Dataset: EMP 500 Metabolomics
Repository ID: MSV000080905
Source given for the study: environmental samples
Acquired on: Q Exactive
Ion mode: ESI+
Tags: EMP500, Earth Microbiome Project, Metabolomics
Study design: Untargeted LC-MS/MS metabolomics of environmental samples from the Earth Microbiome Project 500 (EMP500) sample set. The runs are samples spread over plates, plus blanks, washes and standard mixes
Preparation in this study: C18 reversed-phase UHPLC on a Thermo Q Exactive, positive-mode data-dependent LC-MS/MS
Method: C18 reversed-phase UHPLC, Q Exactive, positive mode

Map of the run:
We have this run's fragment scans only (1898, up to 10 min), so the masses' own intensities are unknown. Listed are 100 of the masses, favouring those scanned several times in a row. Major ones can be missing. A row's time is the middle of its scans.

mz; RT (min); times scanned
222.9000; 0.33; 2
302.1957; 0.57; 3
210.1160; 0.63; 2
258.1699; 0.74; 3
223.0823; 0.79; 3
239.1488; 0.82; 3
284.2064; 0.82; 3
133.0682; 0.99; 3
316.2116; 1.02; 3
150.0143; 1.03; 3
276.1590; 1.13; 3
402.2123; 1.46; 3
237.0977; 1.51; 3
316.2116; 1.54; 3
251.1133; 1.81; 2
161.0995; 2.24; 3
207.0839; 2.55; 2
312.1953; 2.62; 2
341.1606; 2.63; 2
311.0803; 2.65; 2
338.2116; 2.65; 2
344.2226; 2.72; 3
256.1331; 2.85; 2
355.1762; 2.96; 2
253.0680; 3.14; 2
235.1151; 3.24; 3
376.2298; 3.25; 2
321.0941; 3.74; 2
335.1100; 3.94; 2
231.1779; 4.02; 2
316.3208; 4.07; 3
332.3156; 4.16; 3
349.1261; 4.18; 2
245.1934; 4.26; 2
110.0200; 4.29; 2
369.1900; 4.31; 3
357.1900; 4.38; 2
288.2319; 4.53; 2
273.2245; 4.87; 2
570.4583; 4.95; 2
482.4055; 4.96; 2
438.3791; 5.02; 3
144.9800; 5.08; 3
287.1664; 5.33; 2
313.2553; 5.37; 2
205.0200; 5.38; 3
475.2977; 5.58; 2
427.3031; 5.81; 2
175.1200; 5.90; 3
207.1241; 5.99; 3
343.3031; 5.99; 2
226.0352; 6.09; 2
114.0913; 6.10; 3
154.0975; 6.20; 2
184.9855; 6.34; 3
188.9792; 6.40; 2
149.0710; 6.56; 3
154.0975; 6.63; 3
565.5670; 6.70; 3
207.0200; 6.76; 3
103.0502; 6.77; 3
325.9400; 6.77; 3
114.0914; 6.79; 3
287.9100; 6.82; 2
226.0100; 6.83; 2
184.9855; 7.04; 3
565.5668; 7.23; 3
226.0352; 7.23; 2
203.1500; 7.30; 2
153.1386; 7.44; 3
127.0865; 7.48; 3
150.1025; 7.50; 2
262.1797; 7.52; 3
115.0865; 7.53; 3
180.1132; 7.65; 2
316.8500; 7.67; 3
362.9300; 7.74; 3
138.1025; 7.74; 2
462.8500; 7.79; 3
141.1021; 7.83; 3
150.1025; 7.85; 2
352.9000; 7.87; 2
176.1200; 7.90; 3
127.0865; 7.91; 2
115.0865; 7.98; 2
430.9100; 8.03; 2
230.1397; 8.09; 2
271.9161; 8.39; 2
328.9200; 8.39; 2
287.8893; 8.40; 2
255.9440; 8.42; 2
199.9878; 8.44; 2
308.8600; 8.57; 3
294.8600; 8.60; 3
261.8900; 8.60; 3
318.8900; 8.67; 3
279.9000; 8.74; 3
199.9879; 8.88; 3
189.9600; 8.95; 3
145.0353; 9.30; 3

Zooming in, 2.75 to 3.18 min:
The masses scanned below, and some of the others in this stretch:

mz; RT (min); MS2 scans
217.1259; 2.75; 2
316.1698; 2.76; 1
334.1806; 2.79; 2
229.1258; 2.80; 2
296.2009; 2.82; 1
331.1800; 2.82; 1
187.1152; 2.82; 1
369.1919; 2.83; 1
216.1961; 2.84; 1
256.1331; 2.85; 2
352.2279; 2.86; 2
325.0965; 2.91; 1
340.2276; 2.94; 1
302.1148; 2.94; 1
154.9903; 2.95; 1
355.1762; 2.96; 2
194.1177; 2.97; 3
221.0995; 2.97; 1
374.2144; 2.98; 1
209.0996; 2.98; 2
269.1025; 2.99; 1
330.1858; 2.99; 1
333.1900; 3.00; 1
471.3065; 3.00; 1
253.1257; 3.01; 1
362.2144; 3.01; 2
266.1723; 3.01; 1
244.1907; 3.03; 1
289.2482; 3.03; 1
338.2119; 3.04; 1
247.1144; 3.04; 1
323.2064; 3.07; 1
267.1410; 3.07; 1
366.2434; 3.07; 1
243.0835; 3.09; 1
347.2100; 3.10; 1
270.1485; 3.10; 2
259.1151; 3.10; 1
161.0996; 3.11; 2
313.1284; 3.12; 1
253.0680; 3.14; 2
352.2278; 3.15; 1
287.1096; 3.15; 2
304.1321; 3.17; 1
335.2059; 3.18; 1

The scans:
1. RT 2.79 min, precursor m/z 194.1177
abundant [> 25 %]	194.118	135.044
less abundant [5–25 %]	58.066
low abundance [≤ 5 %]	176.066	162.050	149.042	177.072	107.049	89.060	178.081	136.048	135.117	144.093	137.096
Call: Ion C11H16NO2+, likely [M]+ of C11H16NO2; structure open. (p = 0.85).
Peak formulas, by exact mass:
194.118 precursor
135.044 C8H7O2+ loss of C3H9N
107.049 C7H7O+ loss of C4H9NO
58.066 C3H8N+ loss of C8H8O2
Ranked candidates for C11H16NO2 [M]+:
(4-carboxyphenyl)methyl-trimethylazanium, C[N+](C)(C)Cc1ccc(C(=O)O)cc1: 57%
(3-carboxyphenyl)methyl-trimethylazanium, C[N+](C)(C)Cc1cccc(C(=O)O)c1: 6%
not listed: 37%

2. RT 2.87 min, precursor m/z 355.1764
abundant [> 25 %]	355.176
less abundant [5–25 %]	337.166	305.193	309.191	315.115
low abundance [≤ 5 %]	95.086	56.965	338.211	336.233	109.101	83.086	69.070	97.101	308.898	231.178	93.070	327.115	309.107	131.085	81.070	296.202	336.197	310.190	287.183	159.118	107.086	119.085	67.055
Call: Mass differences fit H2O to 337.166. Fragments with one fitting formula: 131.085 C10H11+, 119.085 C9H11+, 109.101 C8H13+, 107.086 C8H11+, 97.101 C7H13+, 95.086 C7H11+, 93.070 C7H9+, 83.086 C6H11+, 81.070 C6H9+, 69.070 C5H9+, 67.055 C5H7+. No formula scored well. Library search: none.

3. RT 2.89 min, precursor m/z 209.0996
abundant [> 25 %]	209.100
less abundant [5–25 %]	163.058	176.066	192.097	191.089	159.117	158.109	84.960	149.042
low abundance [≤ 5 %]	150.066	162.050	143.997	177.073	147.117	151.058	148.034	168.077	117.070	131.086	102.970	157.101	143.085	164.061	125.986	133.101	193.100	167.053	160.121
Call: The ion is C12H17OS+. (p = 0.99).
Peak formulas, by exact mass:
209.100 precursor
192.097 C12H16S+•
191.089 C12H15S+ loss of H2O
177.073 C11H13S+ loss of CH4O
176.066 C11H12S+•
163.058 C10H11S+ loss of C2H6O
162.050 C10H10S+•
159.117 C12H15+ loss of H2OS
158.109 C12H14+•
157.101 C12H13+
151.058 C9H11S+ loss of C3H6O
149.042 C9H9S+ loss of C3H8O
147.117 C11H15+ loss of CH2OS
143.085 C11H11+
133.101 C10H13+ loss of C2H4OS
131.086 C10H11+ loss of C2H6OS
117.070 C9H9+ loss of C3H8OS

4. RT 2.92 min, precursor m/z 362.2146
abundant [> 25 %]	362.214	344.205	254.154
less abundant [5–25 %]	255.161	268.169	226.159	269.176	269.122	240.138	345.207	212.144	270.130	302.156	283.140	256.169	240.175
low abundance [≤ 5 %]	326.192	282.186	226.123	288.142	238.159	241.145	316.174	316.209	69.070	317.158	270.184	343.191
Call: Mass differences fit H2O to 344.205. Ranked ion formulas (unconfirmed): C21H32NO2S+, score 0.86. Top candidate: [M+H]+ of C21H31NO2S. Assuming C21H32NO2S+: assigned product ions: 344.205 C21H30NOS+, 316.209 C20H30NS+, 316.174 C19H26NOS+, 288.142 C17H22NOS+, 282.186 C19H24NO+, 268.169 C18H22NO+, 256.169 C17H22NO+, 254.154 C17H20NO+, 240.175 C17H22N+, 240.138 C16H18NO+, 238.159 C17H20N+, 226.159 C16H20N+, 226.123 C15H16NO+, 212.144 C15H18N+. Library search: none.

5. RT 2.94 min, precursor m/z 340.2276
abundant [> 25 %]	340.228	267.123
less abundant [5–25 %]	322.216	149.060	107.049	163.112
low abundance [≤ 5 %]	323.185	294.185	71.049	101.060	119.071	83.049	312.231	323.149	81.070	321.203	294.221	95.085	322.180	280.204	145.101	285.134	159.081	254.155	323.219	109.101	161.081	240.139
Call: Tentative composition C22H30NO2+. (p = 0.78).
Peak formulas, by exact mass:
340.228 precursor
322.216 C22H28NO+ loss of H2O
294.221 C21H28N+ loss of CH2O2
294.185 C20H24NO+ loss of C2H6O
163.112 C11H15O+ loss of C11H15NO
149.060 C9H9O2+ loss of C13H21N
107.049 C7H7O+
101.060 C5H9O2+
95.085 C7H11+
83.049 C5H7O+
81.070 C6H9+
71.049 C4H7O+

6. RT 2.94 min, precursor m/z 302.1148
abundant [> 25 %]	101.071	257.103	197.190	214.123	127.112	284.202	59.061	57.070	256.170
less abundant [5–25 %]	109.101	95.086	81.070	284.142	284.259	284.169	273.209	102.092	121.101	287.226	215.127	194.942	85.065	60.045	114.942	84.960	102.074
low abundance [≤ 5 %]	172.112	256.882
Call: Tentative composition C18H17NNaO2+. This ion alone may not settle the call.

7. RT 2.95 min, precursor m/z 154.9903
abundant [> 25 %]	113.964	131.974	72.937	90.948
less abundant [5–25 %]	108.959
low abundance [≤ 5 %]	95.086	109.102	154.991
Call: Likely inorganic or metal-containing ion. (p = 0.80)

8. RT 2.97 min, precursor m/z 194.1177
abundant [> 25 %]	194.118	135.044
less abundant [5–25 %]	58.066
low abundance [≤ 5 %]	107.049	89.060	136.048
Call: Ion C11H16NO2+, likely [M]+ of C11H16NO2; structure open. (p = 0.88).
Peak formulas, by exact mass:
194.118 precursor
135.044 C8H7O2+ loss of C3H9N
107.049 C7H7O+ loss of C4H9NO
58.066 C3H8N+ loss of C8H8O2
Ranked candidates for C11H16NO2 [M]+:
(4-carboxyphenyl)methyl-trimethylazanium, C[N+](C)(C)Cc1ccc(C(=O)O)cc1: 57%
(3-carboxyphenyl)methyl-trimethylazanium, C[N+](C)(C)Cc1cccc(C(=O)O)c1: 6%
not listed: 37%

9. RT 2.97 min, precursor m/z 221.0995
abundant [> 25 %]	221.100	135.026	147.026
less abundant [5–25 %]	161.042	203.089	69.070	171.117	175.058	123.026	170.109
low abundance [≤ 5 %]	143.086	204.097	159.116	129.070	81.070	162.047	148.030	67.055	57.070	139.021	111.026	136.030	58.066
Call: The ion is C13H17OS+. (p = 1.00).
Peak formulas, by exact mass:
221.100 precursor
203.089 C13H15S+ loss of H2O
175.058 C11H11S+ loss of C2H6O
171.117 C13H15+ loss of H2OS
170.109 C13H14+•
161.042 C10H9S+ loss of C3H8O
159.116 C12H15+ loss of CH2OS
147.026 C9H7S+ loss of C4H10O
143.086 C11H11+ loss of C2H6OS
135.026 C8H7S+ loss of C5H10O
129.070 C10H9+ loss of C3H8OS
123.026 C7H7S+ loss of C6H10O
81.070 C6H9+ loss of C7H8OS
69.070 C5H9+ loss of C8H8OS
67.055 C5H7+ loss of C8H10OS

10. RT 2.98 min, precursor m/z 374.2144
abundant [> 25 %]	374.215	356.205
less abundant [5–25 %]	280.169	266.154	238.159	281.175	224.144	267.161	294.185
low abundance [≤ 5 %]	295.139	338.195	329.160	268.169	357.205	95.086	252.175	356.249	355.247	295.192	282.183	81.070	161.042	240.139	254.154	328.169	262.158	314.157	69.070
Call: Mass differences fit H2O to 356.205. Fragments with one fitting formula: 95.086 C7H11+. Ranked ion formulas (unconfirmed): C22H32NO2S+, score 0.27. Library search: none.

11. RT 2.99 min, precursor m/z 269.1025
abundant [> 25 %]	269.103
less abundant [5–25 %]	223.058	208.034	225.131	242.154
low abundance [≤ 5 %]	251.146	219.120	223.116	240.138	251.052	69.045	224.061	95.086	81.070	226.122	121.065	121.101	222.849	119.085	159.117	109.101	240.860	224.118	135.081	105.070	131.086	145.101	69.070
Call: Fragments with one fitting formula: 121.065 C8H9O+, 95.086 C7H11+, 81.070 C6H9+, 69.045 C3H5N2+. No formula scored well. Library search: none.

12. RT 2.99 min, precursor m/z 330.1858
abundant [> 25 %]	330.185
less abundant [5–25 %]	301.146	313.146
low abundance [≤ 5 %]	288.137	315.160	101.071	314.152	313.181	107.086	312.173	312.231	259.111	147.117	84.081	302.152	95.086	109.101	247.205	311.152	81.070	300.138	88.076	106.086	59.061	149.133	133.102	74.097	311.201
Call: Tentative composition C23H24NO+. A better scan would help confirm this.

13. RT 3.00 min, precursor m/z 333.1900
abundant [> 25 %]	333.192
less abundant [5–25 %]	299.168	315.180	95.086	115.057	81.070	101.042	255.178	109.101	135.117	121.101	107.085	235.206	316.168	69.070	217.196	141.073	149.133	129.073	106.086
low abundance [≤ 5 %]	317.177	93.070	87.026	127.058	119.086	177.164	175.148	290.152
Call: Mass differences fit H2O to 315.180. Fragments with one fitting formula: 149.133 C11H17+, 135.117 C10H15+, 121.101 C9H13+, 119.086 C9H11+, 109.101 C8H13+, 107.085 C8H11+, 106.086 C4H12NO2+, 95.086 C7H11+, 93.070 C7H9+, 81.070 C6H9+, 69.070 C5H9+. No formula scored well. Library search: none.

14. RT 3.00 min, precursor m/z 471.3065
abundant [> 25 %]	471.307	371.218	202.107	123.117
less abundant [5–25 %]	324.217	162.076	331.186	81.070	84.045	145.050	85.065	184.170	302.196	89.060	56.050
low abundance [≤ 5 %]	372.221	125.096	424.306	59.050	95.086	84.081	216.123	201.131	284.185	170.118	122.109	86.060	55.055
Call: Tentative composition C24H43N2O7+. (p = 0.78).
Peak formulas, by exact mass:
471.307 precursor
371.218 C18H31N2O6+ loss of C6H12O
331.186 C15H27N2O6+ loss of C9H16O
324.217 C18H30NO4+ loss of C6H13NO3
302.196 C15H28NO5+ loss of C9H15NO2
284.185 C15H26NO4+ loss of C9H17NO3
216.123 C10H18NO4+
202.107 C9H16NO4+
184.170 C11H22NO+
170.118 C9H16NO2+
162.076 C6H12NO4+
145.050 C6H9O4+
125.096 C8H13O+
123.117 C9H15+
95.086 C7H11+
85.065 C5H9O+
84.081 C5H10N+
84.045 C4H6NO+
81.070 C6H9+
59.050 C3H7O+
56.050 C3H6N+

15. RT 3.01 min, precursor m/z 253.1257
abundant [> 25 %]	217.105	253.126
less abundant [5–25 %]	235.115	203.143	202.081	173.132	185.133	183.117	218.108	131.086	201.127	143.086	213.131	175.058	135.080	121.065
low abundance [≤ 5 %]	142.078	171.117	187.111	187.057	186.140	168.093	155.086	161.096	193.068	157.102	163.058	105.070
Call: Tentative composition C14H21O2S+. (p = 0.80).
Peak formulas, by exact mass:
253.126 precursor
235.115 C14H19OS+ loss of H2O
217.105 C14H17S+ loss of 2 H2O
203.143 C14H19O+ loss of H2OS
202.081 C13H14S+•
201.127 C14H17O+
185.133 C14H17+
183.117 C14H15+
175.058 C11H11S+
173.132 C13H17+ loss of CH4O2S
143.086 C11H11+
135.080 C9H11O+ loss of C5H10OS
131.086 C10H11+ loss of C4H10O2S
121.065 C8H9O+ loss of C6H12OS

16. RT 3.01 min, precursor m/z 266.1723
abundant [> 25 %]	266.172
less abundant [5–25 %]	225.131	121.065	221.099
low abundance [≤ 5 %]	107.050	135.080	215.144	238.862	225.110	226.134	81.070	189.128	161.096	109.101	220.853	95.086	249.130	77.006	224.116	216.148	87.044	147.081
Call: No formula scored well. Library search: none.

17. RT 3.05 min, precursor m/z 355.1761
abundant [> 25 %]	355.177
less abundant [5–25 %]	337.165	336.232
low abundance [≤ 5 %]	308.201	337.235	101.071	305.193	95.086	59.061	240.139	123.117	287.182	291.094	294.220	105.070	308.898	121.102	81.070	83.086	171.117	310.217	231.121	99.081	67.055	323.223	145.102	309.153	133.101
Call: Mass differences fit H2O to 337.165. Fragments with one fitting formula: 171.117 C13H15+, 145.102 C11H13+, 133.101 C10H13+, 123.117 C9H15+, 121.102 C9H13+, 105.070 C8H9+, 101.071 C4H9N2O+, 99.081 C6H11O+, 95.086 C7H11+, 83.086 C6H11+, 81.070 C6H9+, 59.061 C2H7N2+. No formula scored well. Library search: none.

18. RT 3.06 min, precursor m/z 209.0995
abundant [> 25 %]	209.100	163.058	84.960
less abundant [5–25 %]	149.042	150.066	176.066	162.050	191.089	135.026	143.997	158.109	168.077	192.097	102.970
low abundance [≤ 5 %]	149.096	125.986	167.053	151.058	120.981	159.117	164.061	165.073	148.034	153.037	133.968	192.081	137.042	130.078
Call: The ion is C12H17OS+. (p = 0.99).
Peak formulas, by exact mass:
209.100 precursor
192.097 C12H16S+•
191.089 C12H15S+ loss of H2O
176.066 C11H12S+•
167.053 C9H11OS+ loss of C3H6
165.073 C10H13S+ loss of C2H4O
163.058 C10H11S+ loss of C2H6O
162.050 C10H10S+•
159.117 C12H15+ loss of H2OS
158.109 C12H14+•
153.037 C8H9OS+ loss of C4H8
151.058 C9H11S+ loss of C3H6O
149.096 C10H13O+ loss of C2H4S
149.042 C9H9S+ loss of C3H8O
135.026 C8H7S+ loss of C4H10O

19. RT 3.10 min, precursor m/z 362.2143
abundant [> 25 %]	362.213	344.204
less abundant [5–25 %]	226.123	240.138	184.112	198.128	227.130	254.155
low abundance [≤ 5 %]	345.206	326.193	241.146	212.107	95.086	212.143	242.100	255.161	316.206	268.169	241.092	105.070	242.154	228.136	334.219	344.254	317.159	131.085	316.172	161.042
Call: Mass differences fit H2O to 344.204, 2 H2O to 326.193. Fragments with one fitting formula: 105.070 C8H9+, 95.086 C7H11+. Ranked ion formulas (unconfirmed): C21H32NO2S+, score 0.26. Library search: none.

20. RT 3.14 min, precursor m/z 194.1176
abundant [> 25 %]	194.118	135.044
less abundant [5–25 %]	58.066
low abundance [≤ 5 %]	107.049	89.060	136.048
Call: Ion C11H16NO2+, likely [M]+ of C11H16NO2; structure open. (p = 0.88).
Peak formulas, by exact mass:
194.118 precursor
135.044 C8H7O2+ loss of C3H9N
107.049 C7H7O+ loss of C4H9NO
58.066 C3H8N+ loss of C8H8O2
Ranked candidates for C11H16NO2 [M]+:
(4-carboxyphenyl)methyl-trimethylazanium, C[N+](C)(C)Cc1ccc(C(=O)O)cc1: 57%
(3-carboxyphenyl)methyl-trimethylazanium, C[N+](C)(C)Cc1cccc(C(=O)O)c1: 6%
not listed: 37%

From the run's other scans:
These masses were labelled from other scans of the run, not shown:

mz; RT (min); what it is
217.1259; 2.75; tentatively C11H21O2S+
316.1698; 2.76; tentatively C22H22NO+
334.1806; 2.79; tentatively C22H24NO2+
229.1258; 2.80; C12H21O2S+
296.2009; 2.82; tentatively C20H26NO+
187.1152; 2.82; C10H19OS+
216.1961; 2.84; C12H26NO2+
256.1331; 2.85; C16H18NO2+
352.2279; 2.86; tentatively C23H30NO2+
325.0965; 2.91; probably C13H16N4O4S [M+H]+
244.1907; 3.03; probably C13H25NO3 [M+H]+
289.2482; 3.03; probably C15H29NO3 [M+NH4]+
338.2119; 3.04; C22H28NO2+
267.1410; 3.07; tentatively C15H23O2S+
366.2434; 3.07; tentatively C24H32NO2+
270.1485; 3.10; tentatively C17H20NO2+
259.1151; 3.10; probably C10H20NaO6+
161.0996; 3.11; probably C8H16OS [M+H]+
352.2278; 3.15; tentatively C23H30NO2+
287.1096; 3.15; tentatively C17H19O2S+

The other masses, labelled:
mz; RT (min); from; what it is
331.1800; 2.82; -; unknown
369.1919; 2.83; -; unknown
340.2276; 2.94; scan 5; tentatively C22H30NO2+
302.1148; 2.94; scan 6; tentatively C18H17NNaO2+
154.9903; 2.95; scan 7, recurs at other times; probably an inorganic or metal-containing ion (perhaps background, or a peak's tail)
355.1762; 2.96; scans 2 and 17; unknown
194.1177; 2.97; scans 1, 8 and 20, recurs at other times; probably C11H16NO2 [M]+ (perhaps background, or a peak's tail)
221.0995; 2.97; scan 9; C13H17OS+
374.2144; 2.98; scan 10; unknown
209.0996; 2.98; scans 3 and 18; C12H17OS+
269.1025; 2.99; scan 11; unknown
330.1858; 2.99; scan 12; tentatively C23H24NO+
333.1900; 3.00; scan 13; unknown
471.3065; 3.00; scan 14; tentatively C24H43N2O7+
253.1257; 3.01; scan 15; tentatively C14H21O2S+
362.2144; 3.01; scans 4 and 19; unknown
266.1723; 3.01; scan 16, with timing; probably [M+Na]+ of the molecule that gives 244.1907 (C13H25NO3)
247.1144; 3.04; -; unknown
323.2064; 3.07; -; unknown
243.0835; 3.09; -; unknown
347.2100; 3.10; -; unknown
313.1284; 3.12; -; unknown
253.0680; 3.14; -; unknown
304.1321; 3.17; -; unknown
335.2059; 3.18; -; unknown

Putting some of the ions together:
- At 3.03 min, 2 masses probably come from one molecule, C13H25NO3: 244.1907 [M+H]+ and 266.1723 [M+Na]+.